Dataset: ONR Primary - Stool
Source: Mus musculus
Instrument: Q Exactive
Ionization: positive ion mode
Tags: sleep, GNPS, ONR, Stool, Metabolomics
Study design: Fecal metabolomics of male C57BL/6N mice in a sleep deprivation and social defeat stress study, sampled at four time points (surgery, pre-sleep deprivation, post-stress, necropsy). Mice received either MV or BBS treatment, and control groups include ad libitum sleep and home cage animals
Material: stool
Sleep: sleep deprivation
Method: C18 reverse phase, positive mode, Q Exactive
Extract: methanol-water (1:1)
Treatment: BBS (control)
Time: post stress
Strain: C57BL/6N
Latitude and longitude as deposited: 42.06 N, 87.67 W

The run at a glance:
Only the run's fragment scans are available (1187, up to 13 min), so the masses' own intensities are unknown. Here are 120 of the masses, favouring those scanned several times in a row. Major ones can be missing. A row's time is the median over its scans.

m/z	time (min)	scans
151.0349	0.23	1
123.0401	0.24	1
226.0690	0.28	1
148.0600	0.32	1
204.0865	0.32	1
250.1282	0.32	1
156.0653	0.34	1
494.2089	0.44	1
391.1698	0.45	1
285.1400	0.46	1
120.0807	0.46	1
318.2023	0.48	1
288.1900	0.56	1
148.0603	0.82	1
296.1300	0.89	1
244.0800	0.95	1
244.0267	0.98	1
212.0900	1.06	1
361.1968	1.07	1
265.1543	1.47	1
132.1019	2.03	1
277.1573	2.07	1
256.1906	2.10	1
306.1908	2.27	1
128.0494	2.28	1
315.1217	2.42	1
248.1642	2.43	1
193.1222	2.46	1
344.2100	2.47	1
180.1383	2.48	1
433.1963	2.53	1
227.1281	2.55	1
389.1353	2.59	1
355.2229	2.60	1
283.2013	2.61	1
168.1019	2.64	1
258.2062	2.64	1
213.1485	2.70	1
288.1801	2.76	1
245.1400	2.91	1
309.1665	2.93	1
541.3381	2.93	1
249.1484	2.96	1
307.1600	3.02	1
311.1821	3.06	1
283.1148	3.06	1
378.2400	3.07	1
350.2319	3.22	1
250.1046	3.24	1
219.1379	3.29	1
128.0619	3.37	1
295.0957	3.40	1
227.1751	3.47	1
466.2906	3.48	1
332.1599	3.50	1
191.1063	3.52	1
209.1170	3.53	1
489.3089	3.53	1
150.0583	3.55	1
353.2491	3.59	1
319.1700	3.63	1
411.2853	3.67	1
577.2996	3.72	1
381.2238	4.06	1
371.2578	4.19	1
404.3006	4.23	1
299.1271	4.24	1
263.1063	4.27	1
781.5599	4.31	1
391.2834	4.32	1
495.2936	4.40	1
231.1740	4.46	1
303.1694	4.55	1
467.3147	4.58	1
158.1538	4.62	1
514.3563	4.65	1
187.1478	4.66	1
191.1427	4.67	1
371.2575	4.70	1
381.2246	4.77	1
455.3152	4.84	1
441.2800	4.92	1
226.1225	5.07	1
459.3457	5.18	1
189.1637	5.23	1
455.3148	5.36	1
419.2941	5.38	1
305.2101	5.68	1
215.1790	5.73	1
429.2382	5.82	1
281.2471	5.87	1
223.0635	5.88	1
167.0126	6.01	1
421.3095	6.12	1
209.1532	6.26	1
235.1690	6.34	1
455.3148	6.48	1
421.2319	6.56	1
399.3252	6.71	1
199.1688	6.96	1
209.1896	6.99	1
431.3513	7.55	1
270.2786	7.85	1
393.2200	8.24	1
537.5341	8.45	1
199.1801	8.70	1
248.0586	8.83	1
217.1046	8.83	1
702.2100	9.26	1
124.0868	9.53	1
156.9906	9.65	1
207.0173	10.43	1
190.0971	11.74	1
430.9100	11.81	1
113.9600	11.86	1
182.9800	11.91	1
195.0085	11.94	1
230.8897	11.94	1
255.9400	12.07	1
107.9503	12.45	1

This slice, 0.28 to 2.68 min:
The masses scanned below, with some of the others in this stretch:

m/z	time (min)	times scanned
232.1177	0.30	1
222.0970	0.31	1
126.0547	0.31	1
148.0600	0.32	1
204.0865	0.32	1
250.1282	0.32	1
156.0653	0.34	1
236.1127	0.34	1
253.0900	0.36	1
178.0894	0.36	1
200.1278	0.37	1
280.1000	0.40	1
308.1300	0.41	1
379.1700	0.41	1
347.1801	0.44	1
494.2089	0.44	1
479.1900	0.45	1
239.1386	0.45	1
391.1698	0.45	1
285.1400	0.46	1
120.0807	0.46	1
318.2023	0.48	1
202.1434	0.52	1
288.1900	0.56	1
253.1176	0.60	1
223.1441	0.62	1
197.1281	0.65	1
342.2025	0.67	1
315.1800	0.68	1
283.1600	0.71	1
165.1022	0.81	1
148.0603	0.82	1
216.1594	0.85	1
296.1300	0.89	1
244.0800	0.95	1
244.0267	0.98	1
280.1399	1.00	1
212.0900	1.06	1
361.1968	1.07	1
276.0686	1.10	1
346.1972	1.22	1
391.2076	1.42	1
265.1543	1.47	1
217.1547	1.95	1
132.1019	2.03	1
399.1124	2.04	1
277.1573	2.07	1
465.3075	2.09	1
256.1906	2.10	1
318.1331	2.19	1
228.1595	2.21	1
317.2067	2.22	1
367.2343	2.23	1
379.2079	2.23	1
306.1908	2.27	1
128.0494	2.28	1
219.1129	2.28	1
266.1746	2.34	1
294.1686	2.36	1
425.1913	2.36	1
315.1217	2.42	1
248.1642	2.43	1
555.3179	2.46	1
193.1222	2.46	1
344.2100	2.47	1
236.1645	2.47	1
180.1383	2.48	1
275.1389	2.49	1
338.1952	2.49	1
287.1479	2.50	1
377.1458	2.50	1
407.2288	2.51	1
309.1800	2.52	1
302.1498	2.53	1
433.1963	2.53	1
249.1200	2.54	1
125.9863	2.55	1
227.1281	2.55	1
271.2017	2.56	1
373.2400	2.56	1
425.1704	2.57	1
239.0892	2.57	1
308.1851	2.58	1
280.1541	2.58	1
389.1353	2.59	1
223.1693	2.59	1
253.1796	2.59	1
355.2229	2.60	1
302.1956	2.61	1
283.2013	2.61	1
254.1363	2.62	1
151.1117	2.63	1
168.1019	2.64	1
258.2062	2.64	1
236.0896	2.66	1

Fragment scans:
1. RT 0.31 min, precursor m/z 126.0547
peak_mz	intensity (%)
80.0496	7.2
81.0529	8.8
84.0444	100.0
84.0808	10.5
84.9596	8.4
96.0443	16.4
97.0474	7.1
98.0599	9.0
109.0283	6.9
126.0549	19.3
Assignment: Composition C6H8NO2+; not identified further. Confidence 1.00.
Assigned peaks:
- 80.0496: C5H6N+ loss of CH2O2
- 84.0444: C4H6NO+ loss of C2H2O
- 96.0443: C5H6NO+ loss of CH2O
- 98.0599: C5H8NO+ loss of CO
- 109.0283: C6H5O2+ loss of NH3
- 126.0549: C6H8NO2+ precursor

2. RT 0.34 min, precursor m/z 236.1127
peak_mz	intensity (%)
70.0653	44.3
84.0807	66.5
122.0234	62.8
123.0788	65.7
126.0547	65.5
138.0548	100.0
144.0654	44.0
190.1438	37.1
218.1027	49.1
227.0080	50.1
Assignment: Likely formula C9H17NO6 ([M+H]+, ion C9H18NO6+). Confidence 0.97. Class: Organooxygen compounds.
Structure candidates for C9H17NO6 [M+H]+, most likely first:
- 9% COC1C(O)C(CO)OC(O)C1NC(C)=O
- 5% Methyl 2-acetamido-2-deoxy-glucopyranoside, COC1OC(CO)C(O)C(O)C1NC(C)=O
- 86% something else
Assigned peaks:
- 70.0653: C4H8N+
- 84.0807: C5H10N+
- 122.0234: C6H4NO2+
- 126.0547: C6H8NO2+
- 138.0548: C7H8NO2+
- 144.0654: C6H10NO3+ loss of C3H8O3
- 218.1027: C9H16NO5+ loss of H2O

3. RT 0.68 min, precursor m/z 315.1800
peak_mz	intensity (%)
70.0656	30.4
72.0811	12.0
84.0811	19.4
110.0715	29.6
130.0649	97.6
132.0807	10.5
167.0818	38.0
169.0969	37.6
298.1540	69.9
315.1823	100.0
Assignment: Likely formula C17H22N4O2 ([M+H]+, ion C17H23N4O2+). Confidence 0.74.
Assigned peaks:
- 70.0656: C4H8N+
- 72.0811: C4H10N+
- 84.0811: C5H10N+
- 110.0715: C5H8N3+
- 130.0649: C9H8N+
- 132.0807: C9H10N+
- 167.0818: C8H11N2O2+
- 169.0969: C8H13N2O2+
- 298.1540: C17H20N3O2+ loss of NH3
- 315.1823: C17H23N4O2+ precursor

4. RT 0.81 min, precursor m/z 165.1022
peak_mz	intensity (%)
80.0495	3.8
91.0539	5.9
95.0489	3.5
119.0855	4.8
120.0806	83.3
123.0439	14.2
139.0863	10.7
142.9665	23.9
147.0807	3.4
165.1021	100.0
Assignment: Composition C9H13N2O+; not identified further. Confidence 0.97.
Structure candidates for C9H12N2O [M+H]+, most likely first:
- 35% NC(=O)C(N)Cc1ccccc1
- 65% something else
Assigned peaks:
- 80.0495: C5H6N+ loss of C4H7NO
- 91.0539: C7H7+ loss of C2H6N2O
- 95.0489: C6H7O+ loss of C3H6N2
- 120.0806: C8H10N+ loss of CH3NO
- 139.0863: C7H11N2O+ loss of C2H2
- 165.1021: C9H13N2O+ precursor

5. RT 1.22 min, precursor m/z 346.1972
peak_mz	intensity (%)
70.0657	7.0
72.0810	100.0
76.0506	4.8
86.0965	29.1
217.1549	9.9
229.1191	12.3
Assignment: Likely formula C15H27N3O6 ([M+H]+, ion C15H28N3O6+). Confidence 0.96. Class: Carboxylic acids and derivatives.
Assigned peaks:
- 70.0657: C4H8N+
- 72.0810: C4H10N+
- 86.0965: C5H12N+
- 217.1549: C10H21N2O3+
- 229.1191: C10H17N2O4+

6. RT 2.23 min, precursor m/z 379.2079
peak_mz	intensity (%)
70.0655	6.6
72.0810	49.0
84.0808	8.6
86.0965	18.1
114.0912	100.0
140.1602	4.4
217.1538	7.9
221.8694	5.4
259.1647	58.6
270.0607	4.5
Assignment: Likely formula C16H30N2O8 ([M+H]+, ion C16H31N2O8+). Confidence 0.96. Class: Carboxylic acids and derivatives.
Assigned peaks:
- 70.0655: C4H8N+
- 72.0810: C4H10N+
- 84.0808: C5H10N+
- 86.0965: C5H12N+
- 114.0912: C6H12NO+
- 217.1538: C10H21N2O3+
- 259.1647: C12H23N2O4+

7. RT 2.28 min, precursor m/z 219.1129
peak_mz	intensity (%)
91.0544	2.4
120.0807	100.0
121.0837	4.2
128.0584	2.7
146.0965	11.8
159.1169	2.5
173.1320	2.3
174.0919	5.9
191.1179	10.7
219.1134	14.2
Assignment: Composition C12H15N2O2+; not identified further. Confidence 1.00. Class: Carboxylic acids and derivatives.
Structure candidates for C12H14N2O2 [M+H]+, most likely first:
- 46% Cyclo(L-Phe-Ala), CC1NC(=O)C(Cc2ccccc2)NC1=O
- 54% something else
Assigned peaks:
- 120.0807: C8H10N+ loss of C4H5NO2
- 146.0965: C10H12N+ loss of C2H3NO2
- 174.0919: C11H12NO+ loss of CH3NO
- 191.1179: C11H15N2O+ loss of CO
- 219.1134: C12H15N2O2+ precursor

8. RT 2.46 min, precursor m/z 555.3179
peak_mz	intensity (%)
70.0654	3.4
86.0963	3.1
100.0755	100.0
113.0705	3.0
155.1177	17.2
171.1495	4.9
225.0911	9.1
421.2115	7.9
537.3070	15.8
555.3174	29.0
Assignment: Ion formula probably C30H43N4O6+. A better scan would help confirm this. Confidence 0.67.
Assigned peaks:
- 100.0755: C5H10NO+
- 155.1177: C8H15N2O+
- 171.1495: C9H19N2O+
- 225.0911: C15H13O2+
- 421.2115: C25H29N2O4+
- 537.3070: C30H41N4O5+ loss of H2O
- 555.3174: C30H43N4O6+ precursor

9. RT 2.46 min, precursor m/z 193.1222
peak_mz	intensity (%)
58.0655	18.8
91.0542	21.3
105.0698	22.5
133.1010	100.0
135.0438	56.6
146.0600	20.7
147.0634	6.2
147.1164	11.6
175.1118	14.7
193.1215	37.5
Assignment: Composition C12H17O2+; not identified further. Confidence 1.00.
Assigned peaks:
- 91.0542: C7H7+
- 105.0698: C8H9+ loss of C4H8O2
- 133.1010: C10H13+ loss of C2H4O2
- 135.0438: C8H7O2+ loss of C4H10
- 147.1164: C11H15+ loss of CH2O2
- 175.1118: C12H15O+ loss of H2O
- 193.1215: C12H17O2+ precursor

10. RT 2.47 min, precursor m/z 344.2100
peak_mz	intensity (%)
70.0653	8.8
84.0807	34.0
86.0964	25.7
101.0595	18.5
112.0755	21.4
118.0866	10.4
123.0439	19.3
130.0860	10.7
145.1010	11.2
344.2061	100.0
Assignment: Small ions: 145.1010 C11H13+, 130.0860 C6H12NO2+, 123.0439 C7H7O2+, 118.0866 C5H12NO2+, 112.0755 C6H10NO+, 101.0595 C5H9O2+, 86.0964 C5H12N+, 84.0807 C5H10N+, 70.0653 C4H8N+.

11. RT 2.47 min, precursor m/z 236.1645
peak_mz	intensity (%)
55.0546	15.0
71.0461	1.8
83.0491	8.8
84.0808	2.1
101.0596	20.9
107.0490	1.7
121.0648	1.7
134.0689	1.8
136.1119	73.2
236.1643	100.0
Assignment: Composition C14H22NO2+; not identified further. Confidence 1.00.
Assigned peaks:
- 55.0546: C4H7+
- 83.0491: C5H7O+
- 101.0596: C5H9O2+
- 136.1119: C9H14N+
- 236.1643: C14H22NO2+ precursor

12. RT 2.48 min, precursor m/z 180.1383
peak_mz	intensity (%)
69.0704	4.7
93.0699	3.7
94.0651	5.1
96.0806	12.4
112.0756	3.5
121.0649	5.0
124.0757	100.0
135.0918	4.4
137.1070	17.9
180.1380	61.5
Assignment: Composition C11H18NO+; not identified further. Confidence 0.96.
Assigned peaks:
- 69.0704: C5H9+
- 94.0651: C6H8N+ loss of C5H10O
- 96.0806: C6H10N+ loss of C5H8O
- 121.0649: C8H9O+ loss of C3H9N
- 124.0757: C7H10NO+ loss of C4H8
- 180.1380: C11H18NO+ precursor

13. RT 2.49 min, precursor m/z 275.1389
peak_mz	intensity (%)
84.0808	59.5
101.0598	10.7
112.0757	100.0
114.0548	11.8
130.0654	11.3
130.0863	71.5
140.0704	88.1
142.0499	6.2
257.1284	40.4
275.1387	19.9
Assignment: Likely formula C15H18N2O3 ([M+H]+, ion C15H19N2O3+). Confidence 0.96.
Structure candidates for C15H18N2O3 [M+H]+, most likely first:
- 10% O=C(O)CCCCNCC(=O)c1c[nH]c2ccccc12 (in silico)
- 90% something else
Assigned peaks:
- 84.0808: C5H10N+
- 101.0598: C5H9O2+
- 112.0757: C6H10NO+
- 114.0548: C5H8NO2+
- 130.0654: C9H8N+
- 130.0863: C6H12NO2+
- 140.0704: C7H10NO2+
- 142.0499: C6H8NO3+
- 257.1284: C15H17N2O2+ loss of H2O
- 275.1387: C15H19N2O3+ precursor

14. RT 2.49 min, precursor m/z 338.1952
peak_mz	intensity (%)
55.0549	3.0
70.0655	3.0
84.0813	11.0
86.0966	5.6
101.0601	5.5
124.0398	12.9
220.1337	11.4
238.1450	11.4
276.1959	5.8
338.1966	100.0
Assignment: Ion formula probably C18H28NO5+. A better scan would help confirm this. Confidence 0.69.
Structure candidates for C18H27NO5 [M+H]+, most likely first:
- 14% Neosarranicine, CC=C(C)C(=O)OC1CCN2CCC(COC(=O)C(=CC)CO)C12
- 6% 3,6-tigloyloxy-7-hydroxytropane, CC=C(C)C(=O)OC1CC2C(O)C(OC(=O)C(C)=CC)C(C1)N2C
- 80% something else
Assigned peaks:
- 55.0549: C4H7+
- 70.0655: C4H8N+
- 84.0813: C5H10N+
- 86.0966: C5H12N+
- 101.0601: C5H9O2+
- 124.0398: C6H6NO2+
- 220.1337: C13H18NO2+
- 276.1959: C17H26NO2+ loss of CH2O3
- 338.1966: C18H28NO5+ precursor

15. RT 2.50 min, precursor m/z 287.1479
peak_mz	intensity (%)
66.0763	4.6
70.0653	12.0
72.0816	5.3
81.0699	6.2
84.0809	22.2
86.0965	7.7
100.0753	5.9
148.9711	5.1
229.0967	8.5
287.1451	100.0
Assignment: Small ions: 100.0753 C5H10NO+, 86.0965 C5H12N+, 84.0809 C5H10N+, 81.0699 C6H9+, 70.0653 C4H8N+.

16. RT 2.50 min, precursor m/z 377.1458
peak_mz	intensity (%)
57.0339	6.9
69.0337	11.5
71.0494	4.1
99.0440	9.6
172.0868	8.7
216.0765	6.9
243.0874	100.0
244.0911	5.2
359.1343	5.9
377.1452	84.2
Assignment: C17H20N4O6, seen as [M+H]+. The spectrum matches Riboflavin, c12cc(C)c(C)cc1nc1c(O)nc(=O)nc-1n2CC(O)C(O)C(O)CO (MSI level 2). (Organoheterocyclic compounds / Pteridines and derivatives).
Assigned peaks:
- 57.0339: C3H5O+
- 69.0337: C4H5O+
- 71.0494: C4H7O+
- 99.0440: C5H7O2+
- 172.0868: C10H10N3+
- 216.0765: C11H10N3O2+
- 243.0874: C12H11N4O2+
- 359.1343: C17H19N4O5+ loss of H2O
- 377.1452: C17H21N4O6+ precursor

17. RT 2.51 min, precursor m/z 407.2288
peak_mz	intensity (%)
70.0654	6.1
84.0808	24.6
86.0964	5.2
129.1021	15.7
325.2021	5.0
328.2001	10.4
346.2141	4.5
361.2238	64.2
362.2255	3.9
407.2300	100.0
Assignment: Ion formula probably C20H31N4O5+. This spectrum alone may not be enough to confirm it. Confidence 0.58.
Structure candidates for C20H30N4O5 [M+H]+, most likely first:
- 19% Ile-Gln-Phe, CCC(C)C(N)C(=O)NC(CCC(N)=O)C(=O)NC(Cc1ccccc1)C(=O)O
- 6% Leu-Gln-Phe, CC(C)CC(N)C(=O)NC(CCC(N)=O)C(=O)NC(Cc1ccccc1)C(=O)O
- 75% something else
Assigned peaks:
- 70.0654: C4H8N+
- 84.0808: C5H10N+
- 86.0964: C5H12N+
- 129.1021: C6H13N2O+
- 325.2021: C19H25N4O+
- 328.2001: C16H28N2O5+•
- 361.2238: C19H29N4O3+ loss of CH2O2
- 407.2300: C20H31N4O5+ precursor

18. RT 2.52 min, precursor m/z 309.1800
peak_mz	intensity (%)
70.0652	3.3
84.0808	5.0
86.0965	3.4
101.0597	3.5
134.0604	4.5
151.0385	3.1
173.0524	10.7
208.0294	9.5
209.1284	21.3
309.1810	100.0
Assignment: Ion formula probably C16H25N2O4+. A better scan would help confirm this. Confidence 0.73.
Assigned peaks:
- 70.0652: C4H8N+
- 84.0808: C5H10N+
- 86.0965: C5H12N+
- 101.0597: C5H9O2+
- 134.0604: C8H8NO+
- 151.0385: C8H7O3+
- 209.1284: C11H17N2O2+
- 309.1810: C16H25N2O4+ precursor

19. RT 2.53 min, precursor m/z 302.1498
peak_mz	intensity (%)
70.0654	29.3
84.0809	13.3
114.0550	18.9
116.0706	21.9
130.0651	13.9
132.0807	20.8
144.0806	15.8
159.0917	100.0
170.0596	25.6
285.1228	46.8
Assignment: C16H19N3O3, [M+H]+: trp-pro or an isomer (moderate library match). NC(Cc1c[nH]c2ccccc12)C(=O)N1CCCC1C(=O)O. Compound class: Carboxylic acids and derivatives.
Assigned peaks:
- 132.0807: C9H10N+
- 144.0806: C10H10N+
- 159.0917: C10H11N2+
- 170.0596: C11H8NO+
- 285.1228: C16H17N2O3+ loss of NH3

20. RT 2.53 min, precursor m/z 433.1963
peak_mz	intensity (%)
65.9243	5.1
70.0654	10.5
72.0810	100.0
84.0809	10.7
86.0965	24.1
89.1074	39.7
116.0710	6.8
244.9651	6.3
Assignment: Ranked ion formulas (unconfirmed): C22H29N2O7+ 0.73. If right, neutral C22H28N2O7, [M+H]+. Assuming C22H29N2O7+: peaks explained: 116.0710 C5H10NO2+, 89.1074 C4H13N2+, 86.0965 C5H12N+, 84.0809 C5H10N+, 72.0810 C4H10N+, 70.0654 C4H8N+.

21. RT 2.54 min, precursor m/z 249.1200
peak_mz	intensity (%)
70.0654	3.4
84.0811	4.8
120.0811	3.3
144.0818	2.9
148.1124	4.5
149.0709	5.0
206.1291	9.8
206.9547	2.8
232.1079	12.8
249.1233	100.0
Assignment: Small ions: 148.1124 C10H14N+, 120.0811 C8H10N+, 84.0811 C5H10N+, 70.0654 C4H8N+.

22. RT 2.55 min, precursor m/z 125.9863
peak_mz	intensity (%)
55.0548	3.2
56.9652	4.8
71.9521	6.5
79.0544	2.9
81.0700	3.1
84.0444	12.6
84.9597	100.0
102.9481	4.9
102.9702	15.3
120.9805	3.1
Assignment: Likely calcium adduct ion: CaC3H4NO2+. Confidence 0.65.

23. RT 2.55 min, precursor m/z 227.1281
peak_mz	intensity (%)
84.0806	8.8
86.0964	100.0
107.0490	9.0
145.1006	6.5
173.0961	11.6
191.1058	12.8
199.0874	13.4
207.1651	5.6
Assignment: Neutral losses: 3 H2O to 173.0961. Small ions: 107.0490 C7H7O+, 86.0964 C5H12N+, 84.0806 C5H10N+.

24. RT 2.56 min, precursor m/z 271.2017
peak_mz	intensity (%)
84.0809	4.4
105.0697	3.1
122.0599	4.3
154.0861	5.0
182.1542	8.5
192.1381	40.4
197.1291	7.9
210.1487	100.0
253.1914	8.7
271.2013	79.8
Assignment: Ion formula probably C14H27N2O3+. Confidence 0.50.
Assigned peaks:
- 84.0809: C5H10N+
- 122.0599: C7H8NO+
- 154.0861: C8H12NO2+
- 182.1542: C11H20NO+ loss of C3H7NO2
- 192.1381: C12H18NO+
- 197.1291: C10H17N2O2+ loss of C4H10O
- 210.1487: C12H20NO2+ loss of C2H7NO
- 253.1914: C14H25N2O2+ loss of H2O
- 271.2013: C14H27N2O3+ precursor

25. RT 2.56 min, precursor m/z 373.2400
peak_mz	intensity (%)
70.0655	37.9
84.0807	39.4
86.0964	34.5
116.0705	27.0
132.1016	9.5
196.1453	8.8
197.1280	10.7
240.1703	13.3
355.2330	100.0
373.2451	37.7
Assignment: Small ions: 132.1016 C6H14NO2+, 116.0705 C5H10NO2+, 86.0964 C5H12N+, 84.0807 C5H10N+, 70.0655 C4H8N+.

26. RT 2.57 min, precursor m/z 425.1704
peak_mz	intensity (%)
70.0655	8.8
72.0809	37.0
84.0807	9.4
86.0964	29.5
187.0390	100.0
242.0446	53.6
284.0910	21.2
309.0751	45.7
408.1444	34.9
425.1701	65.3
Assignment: Composition C23H25N2O6+; not identified further. Confidence 0.96.
Assigned peaks:
- 70.0655: C4H8N+
- 72.0809: C4H10N+
- 84.0807: C5H10N+
- 86.0964: C5H12N+
- 187.0390: C11H7O3+
- 242.0446: C13H8NO4+
- 284.0910: C16H14NO4+
- 309.0751: C18H13O5+
- 408.1444: C23H22NO6+ loss of NH3
- 425.1701: C23H25N2O6+ precursor

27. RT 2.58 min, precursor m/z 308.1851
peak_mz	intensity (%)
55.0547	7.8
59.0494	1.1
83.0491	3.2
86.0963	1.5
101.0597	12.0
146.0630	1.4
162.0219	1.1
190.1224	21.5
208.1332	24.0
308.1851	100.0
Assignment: Ion formula probably C17H26NO4+. Confidence 0.77.
Assigned peaks:
- 55.0547: C4H7+
- 59.0494: C3H7O+
- 83.0491: C5H7O+
- 86.0963: C5H12N+
- 101.0597: C5H9O2+
- 190.1224: C12H16NO+
- 208.1332: C12H18NO2+
- 308.1851: C17H26NO4+ precursor

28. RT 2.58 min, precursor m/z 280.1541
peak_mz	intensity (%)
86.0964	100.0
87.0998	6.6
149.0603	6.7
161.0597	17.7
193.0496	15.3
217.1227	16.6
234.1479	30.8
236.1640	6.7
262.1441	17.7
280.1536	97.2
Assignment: Composition C15H22NO4+; not identified further. Confidence 0.97.
Assigned peaks:
- 86.0964: C5H12N+
- 149.0603: C9H9O2+
- 161.0597: C10H9O2+
- 193.0496: C10H9O4+ loss of C5H13N
- 217.1227: C14H17O2+ loss of CH5NO2
- 234.1479: C14H20NO2+ loss of CH2O2
- 236.1640: C14H22NO2+ loss of CO2
- 262.1441: C15H20NO3+ loss of H2O
- 280.1536: C15H22NO4+ precursor

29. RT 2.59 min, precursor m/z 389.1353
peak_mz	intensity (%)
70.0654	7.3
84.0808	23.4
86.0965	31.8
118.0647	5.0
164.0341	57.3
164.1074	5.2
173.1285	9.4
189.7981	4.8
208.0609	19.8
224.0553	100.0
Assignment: Small ions: 173.1285 C8H17N2O2+, 164.1074 C10H14NO+, 86.0965 C5H12N+, 84.0808 C5H10N+, 70.0654 C4H8N+.

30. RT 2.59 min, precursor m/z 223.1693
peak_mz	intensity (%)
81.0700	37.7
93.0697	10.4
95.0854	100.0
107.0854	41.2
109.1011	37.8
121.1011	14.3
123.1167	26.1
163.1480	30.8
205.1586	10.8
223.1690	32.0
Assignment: Composition C14H23O2+; not identified further. Confidence 1.00.
Assigned peaks:
- 81.0700: C6H9+
- 93.0697: C7H9+
- 95.0854: C7H11+
- 107.0854: C8H11+
- 109.1011: C8H13+
- 121.1011: C9H13+
- 123.1167: C9H15+
- 163.1480: C12H19+ loss of C2H4O2
- 205.1586: C14H21O+ loss of H2O
- 223.1690: C14H23O2+ precursor

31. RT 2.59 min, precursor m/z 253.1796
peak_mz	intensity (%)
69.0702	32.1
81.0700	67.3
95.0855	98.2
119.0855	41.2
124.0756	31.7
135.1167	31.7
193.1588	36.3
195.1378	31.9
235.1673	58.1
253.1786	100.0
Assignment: Likely formula C15H24O3 ([M+H]+, ion C15H25O3+). Confidence 0.73.
Assigned peaks:
- 69.0702: C5H9+
- 81.0700: C6H9+
- 95.0855: C7H11+
- 119.0855: C9H11+
- 135.1167: C10H15+
- 193.1588: C13H21O+ loss of C2H4O2
- 195.1378: C12H19O2+ loss of C3H6O
- 253.1786: C15H25O3+ precursor

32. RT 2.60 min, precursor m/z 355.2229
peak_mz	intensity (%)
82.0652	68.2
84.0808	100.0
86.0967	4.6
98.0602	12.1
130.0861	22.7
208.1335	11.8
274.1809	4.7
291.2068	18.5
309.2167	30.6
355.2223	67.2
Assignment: Ion formula probably C18H31N2O5+. A better scan would help confirm this. Confidence 0.73.
Assigned peaks:
- 82.0652: C5H8N+
- 84.0808: C5H10N+
- 86.0967: C5H12N+
- 98.0602: C5H8NO+
- 130.0861: C6H12NO2+
- 208.1335: C12H18NO2+
- 274.1809: C17H24NO2+
- 291.2068: C17H27N2O2+ loss of CH2O2 + H2O
- 309.2167: C17H29N2O3+ loss of CH2O2
- 355.2223: C18H31N2O5+ precursor

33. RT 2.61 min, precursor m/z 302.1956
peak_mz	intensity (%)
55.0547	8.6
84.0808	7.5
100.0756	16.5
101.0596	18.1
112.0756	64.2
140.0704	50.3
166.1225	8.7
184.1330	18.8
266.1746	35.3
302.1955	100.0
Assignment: Likely formula C15H27NO5 ([M+H]+, ion C15H28NO5+). Confidence 0.92.
Assigned peaks:
- 55.0547: C4H7+
- 84.0808: C5H10N+
- 100.0756: C5H10NO+
- 101.0596: C5H9O2+
- 112.0756: C6H10NO+
- 140.0704: C7H10NO2+
- 166.1225: C10H16NO+
- 184.1330: C10H18NO2+
- 266.1746: C15H24NO3+ loss of 2 H2O
- 302.1955: C15H28NO5+ precursor

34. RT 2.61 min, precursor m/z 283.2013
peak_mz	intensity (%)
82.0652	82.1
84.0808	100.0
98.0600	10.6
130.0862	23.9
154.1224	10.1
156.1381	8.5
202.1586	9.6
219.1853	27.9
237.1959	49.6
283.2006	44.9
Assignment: Composition C15H27N2O3+; not identified further. Confidence 0.96. Class: Carboxylic acids and derivatives.
Assigned peaks:
- 82.0652: C5H8N+
- 84.0808: C5H10N+
- 98.0600: C5H8NO+
- 130.0862: C6H12NO2+
- 154.1224: C9H16NO+
- 156.1381: C9H18NO+
- 202.1586: C14H20N+
- 219.1853: C14H23N2+ loss of CH2O2 + H2O
- 237.1959: C14H25N2O+ loss of CH2O2
- 283.2006: C15H27N2O3+ precursor

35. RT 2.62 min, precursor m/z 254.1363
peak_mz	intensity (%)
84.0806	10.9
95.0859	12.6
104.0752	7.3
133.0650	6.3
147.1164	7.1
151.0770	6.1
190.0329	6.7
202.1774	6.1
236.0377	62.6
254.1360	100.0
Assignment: Composition C11H21NNaO4+; not identified further. Another ion of the same compound would help confirm this.

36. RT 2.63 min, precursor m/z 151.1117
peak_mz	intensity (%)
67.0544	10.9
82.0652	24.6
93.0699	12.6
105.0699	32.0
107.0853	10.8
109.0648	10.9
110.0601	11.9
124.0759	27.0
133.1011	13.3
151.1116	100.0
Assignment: Composition C10H15O+; not identified further. Confidence 1.00.
Structure candidates for C10H14O [M+H]+, most likely first:
- 17% Perillaldehyde, C=C(C)C1CC=C(C=O)CC1
- 9% Safranal, CC1=C(C=O)C(C)(C)CC=C1
- 74% something else
Assigned peaks:
- 67.0544: C5H7+ loss of C5H8O
- 93.0699: C7H9+ loss of C3H6O
- 105.0699: C8H9+ loss of C2H6O
- 107.0853: C8H11+ loss of C2H4O
- 109.0648: C7H9O+ loss of C3H6
- 133.1011: C10H13+ loss of H2O
- 151.1116: C10H15O+ precursor

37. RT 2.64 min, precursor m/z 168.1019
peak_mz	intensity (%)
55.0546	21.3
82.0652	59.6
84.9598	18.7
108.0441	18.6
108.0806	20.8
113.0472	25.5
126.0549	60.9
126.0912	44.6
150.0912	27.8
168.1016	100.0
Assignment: Composition C9H14NO2+; not identified further. Confidence 0.92.
Assigned peaks:
- 55.0546: C4H7+
- 82.0652: C5H8N+ loss of C4H6O2
- 108.0441: C6H6NO+ loss of C3H8O
- 108.0806: C7H10N+ loss of C2H4O2
- 126.0549: C6H8NO2+ loss of C3H6
- 126.0912: C7H12NO+ loss of C2H2O
- 150.0912: C9H12NO+ loss of H2O
- 168.1016: C9H14NO2+ precursor

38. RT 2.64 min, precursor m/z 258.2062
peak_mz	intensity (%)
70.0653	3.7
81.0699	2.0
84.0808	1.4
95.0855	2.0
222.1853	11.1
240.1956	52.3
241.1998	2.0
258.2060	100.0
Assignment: Likely formula C14H27NO3 ([M+H]+, ion C14H28NO3+). Confidence 0.95.
Structure candidates for C14H27NO3 [M+H]+, most likely first:
- 21% CC1NC(CCCCCCCC(=O)O)CCC1O
- 79% something else
Assigned peaks:
- 70.0653: C4H8N+
- 222.1853: C14H24NO+ loss of 2 H2O
- 240.1956: C14H26NO2+ loss of H2O
- 258.2060: C14H28NO3+ precursor

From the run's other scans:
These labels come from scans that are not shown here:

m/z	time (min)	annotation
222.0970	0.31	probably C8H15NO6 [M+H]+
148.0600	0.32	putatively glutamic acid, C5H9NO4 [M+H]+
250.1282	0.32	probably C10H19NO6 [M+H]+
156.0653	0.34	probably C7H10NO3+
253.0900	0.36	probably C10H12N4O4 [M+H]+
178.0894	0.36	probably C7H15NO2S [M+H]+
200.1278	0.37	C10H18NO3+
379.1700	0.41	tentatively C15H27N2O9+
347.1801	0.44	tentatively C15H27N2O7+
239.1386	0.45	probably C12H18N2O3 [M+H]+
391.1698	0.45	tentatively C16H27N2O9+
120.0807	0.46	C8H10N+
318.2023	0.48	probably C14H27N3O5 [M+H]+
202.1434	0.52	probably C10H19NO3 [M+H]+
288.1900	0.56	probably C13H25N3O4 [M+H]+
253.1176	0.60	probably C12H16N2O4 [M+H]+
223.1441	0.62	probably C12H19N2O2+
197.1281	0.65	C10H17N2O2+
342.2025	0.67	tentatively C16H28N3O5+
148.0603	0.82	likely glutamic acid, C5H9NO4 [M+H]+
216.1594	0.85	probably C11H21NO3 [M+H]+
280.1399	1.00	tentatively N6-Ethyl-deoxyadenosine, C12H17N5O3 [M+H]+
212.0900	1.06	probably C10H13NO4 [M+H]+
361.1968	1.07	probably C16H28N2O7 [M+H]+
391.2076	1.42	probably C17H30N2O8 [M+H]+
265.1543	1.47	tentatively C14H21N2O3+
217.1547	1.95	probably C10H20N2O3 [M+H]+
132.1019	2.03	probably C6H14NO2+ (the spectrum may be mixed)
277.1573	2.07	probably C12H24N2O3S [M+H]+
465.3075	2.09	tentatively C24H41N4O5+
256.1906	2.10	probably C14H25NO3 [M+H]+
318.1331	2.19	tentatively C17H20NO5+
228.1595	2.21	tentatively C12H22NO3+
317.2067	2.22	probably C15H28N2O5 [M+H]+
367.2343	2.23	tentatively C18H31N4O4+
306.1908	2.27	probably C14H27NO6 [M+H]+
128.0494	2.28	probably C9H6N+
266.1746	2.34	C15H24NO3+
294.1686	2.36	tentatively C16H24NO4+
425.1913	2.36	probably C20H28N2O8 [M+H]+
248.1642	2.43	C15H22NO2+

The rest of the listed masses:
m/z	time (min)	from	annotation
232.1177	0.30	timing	probably [M+H-H2O]+ of the molecule that gives 250.1282 (C10H19NO6)
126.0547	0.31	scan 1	C6H8NO2+
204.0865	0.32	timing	probably [M+H-H2O]+ of the molecule that gives 222.0970 (C8H15NO6)
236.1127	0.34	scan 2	probably C9H17NO6 [M+H]+
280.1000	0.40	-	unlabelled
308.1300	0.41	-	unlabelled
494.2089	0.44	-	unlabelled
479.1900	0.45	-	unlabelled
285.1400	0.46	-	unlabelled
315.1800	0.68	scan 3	probably C17H22N4O2 [M+H]+
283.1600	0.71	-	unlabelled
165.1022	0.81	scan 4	C9H13N2O+
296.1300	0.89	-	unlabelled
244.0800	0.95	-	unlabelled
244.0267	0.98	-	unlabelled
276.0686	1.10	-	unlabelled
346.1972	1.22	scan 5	probably C15H27N3O6 [M+H]+
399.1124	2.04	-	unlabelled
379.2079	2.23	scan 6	probably C16H30N2O8 [M+H]+
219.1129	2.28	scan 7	C12H15N2O2+
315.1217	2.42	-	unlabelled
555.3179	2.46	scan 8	tentatively C30H43N4O6+
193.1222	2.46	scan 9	C12H17O2+
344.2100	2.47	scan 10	unlabelled
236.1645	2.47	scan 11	C14H22NO2+
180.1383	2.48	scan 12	C11H18NO+
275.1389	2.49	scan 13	probably C15H18N2O3 [M+H]+
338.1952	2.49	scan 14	tentatively C18H28NO5+
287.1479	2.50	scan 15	unlabelled
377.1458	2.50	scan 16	putatively Riboflavin, C17H20N4O6 [M+H]+
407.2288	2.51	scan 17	tentatively C20H31N4O5+
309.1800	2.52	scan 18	tentatively C16H25N2O4+
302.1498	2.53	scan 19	tentatively trp-pro or an isomer, C16H19N3O3 [M+H]+
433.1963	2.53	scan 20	unlabelled
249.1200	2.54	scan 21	unlabelled
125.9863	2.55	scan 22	probably a calcium adduct ion
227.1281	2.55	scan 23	unlabelled
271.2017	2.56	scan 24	tentatively C14H27N2O3+
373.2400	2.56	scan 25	unlabelled
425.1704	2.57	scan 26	C23H25N2O6+
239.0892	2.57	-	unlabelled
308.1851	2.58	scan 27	tentatively C17H26NO4+
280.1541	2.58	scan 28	C15H22NO4+
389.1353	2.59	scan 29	unlabelled
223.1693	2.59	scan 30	C14H23O2+
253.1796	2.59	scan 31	probably C15H24O3 [M+H]+
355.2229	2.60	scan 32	tentatively C18H31N2O5+
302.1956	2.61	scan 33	probably C15H27NO5 [M+H]+
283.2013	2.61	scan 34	C15H27N2O3+
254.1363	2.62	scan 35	probably C11H21NNaO4+
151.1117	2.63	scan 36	C10H15O+
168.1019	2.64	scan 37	C9H14NO2+
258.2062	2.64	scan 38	probably C14H27NO3 [M+H]+
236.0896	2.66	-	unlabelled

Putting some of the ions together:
- At 0.31 min, 2 masses probably come from one molecule, C8H15NO6: 222.0970 [M+H]+ and 204.0865 [M+H-H2O]+.
- At 0.32 min, 2 masses probably come from one molecule, C10H19NO6: 250.1282 [M+H]+ and 232.1177 [M+H-H2O]+.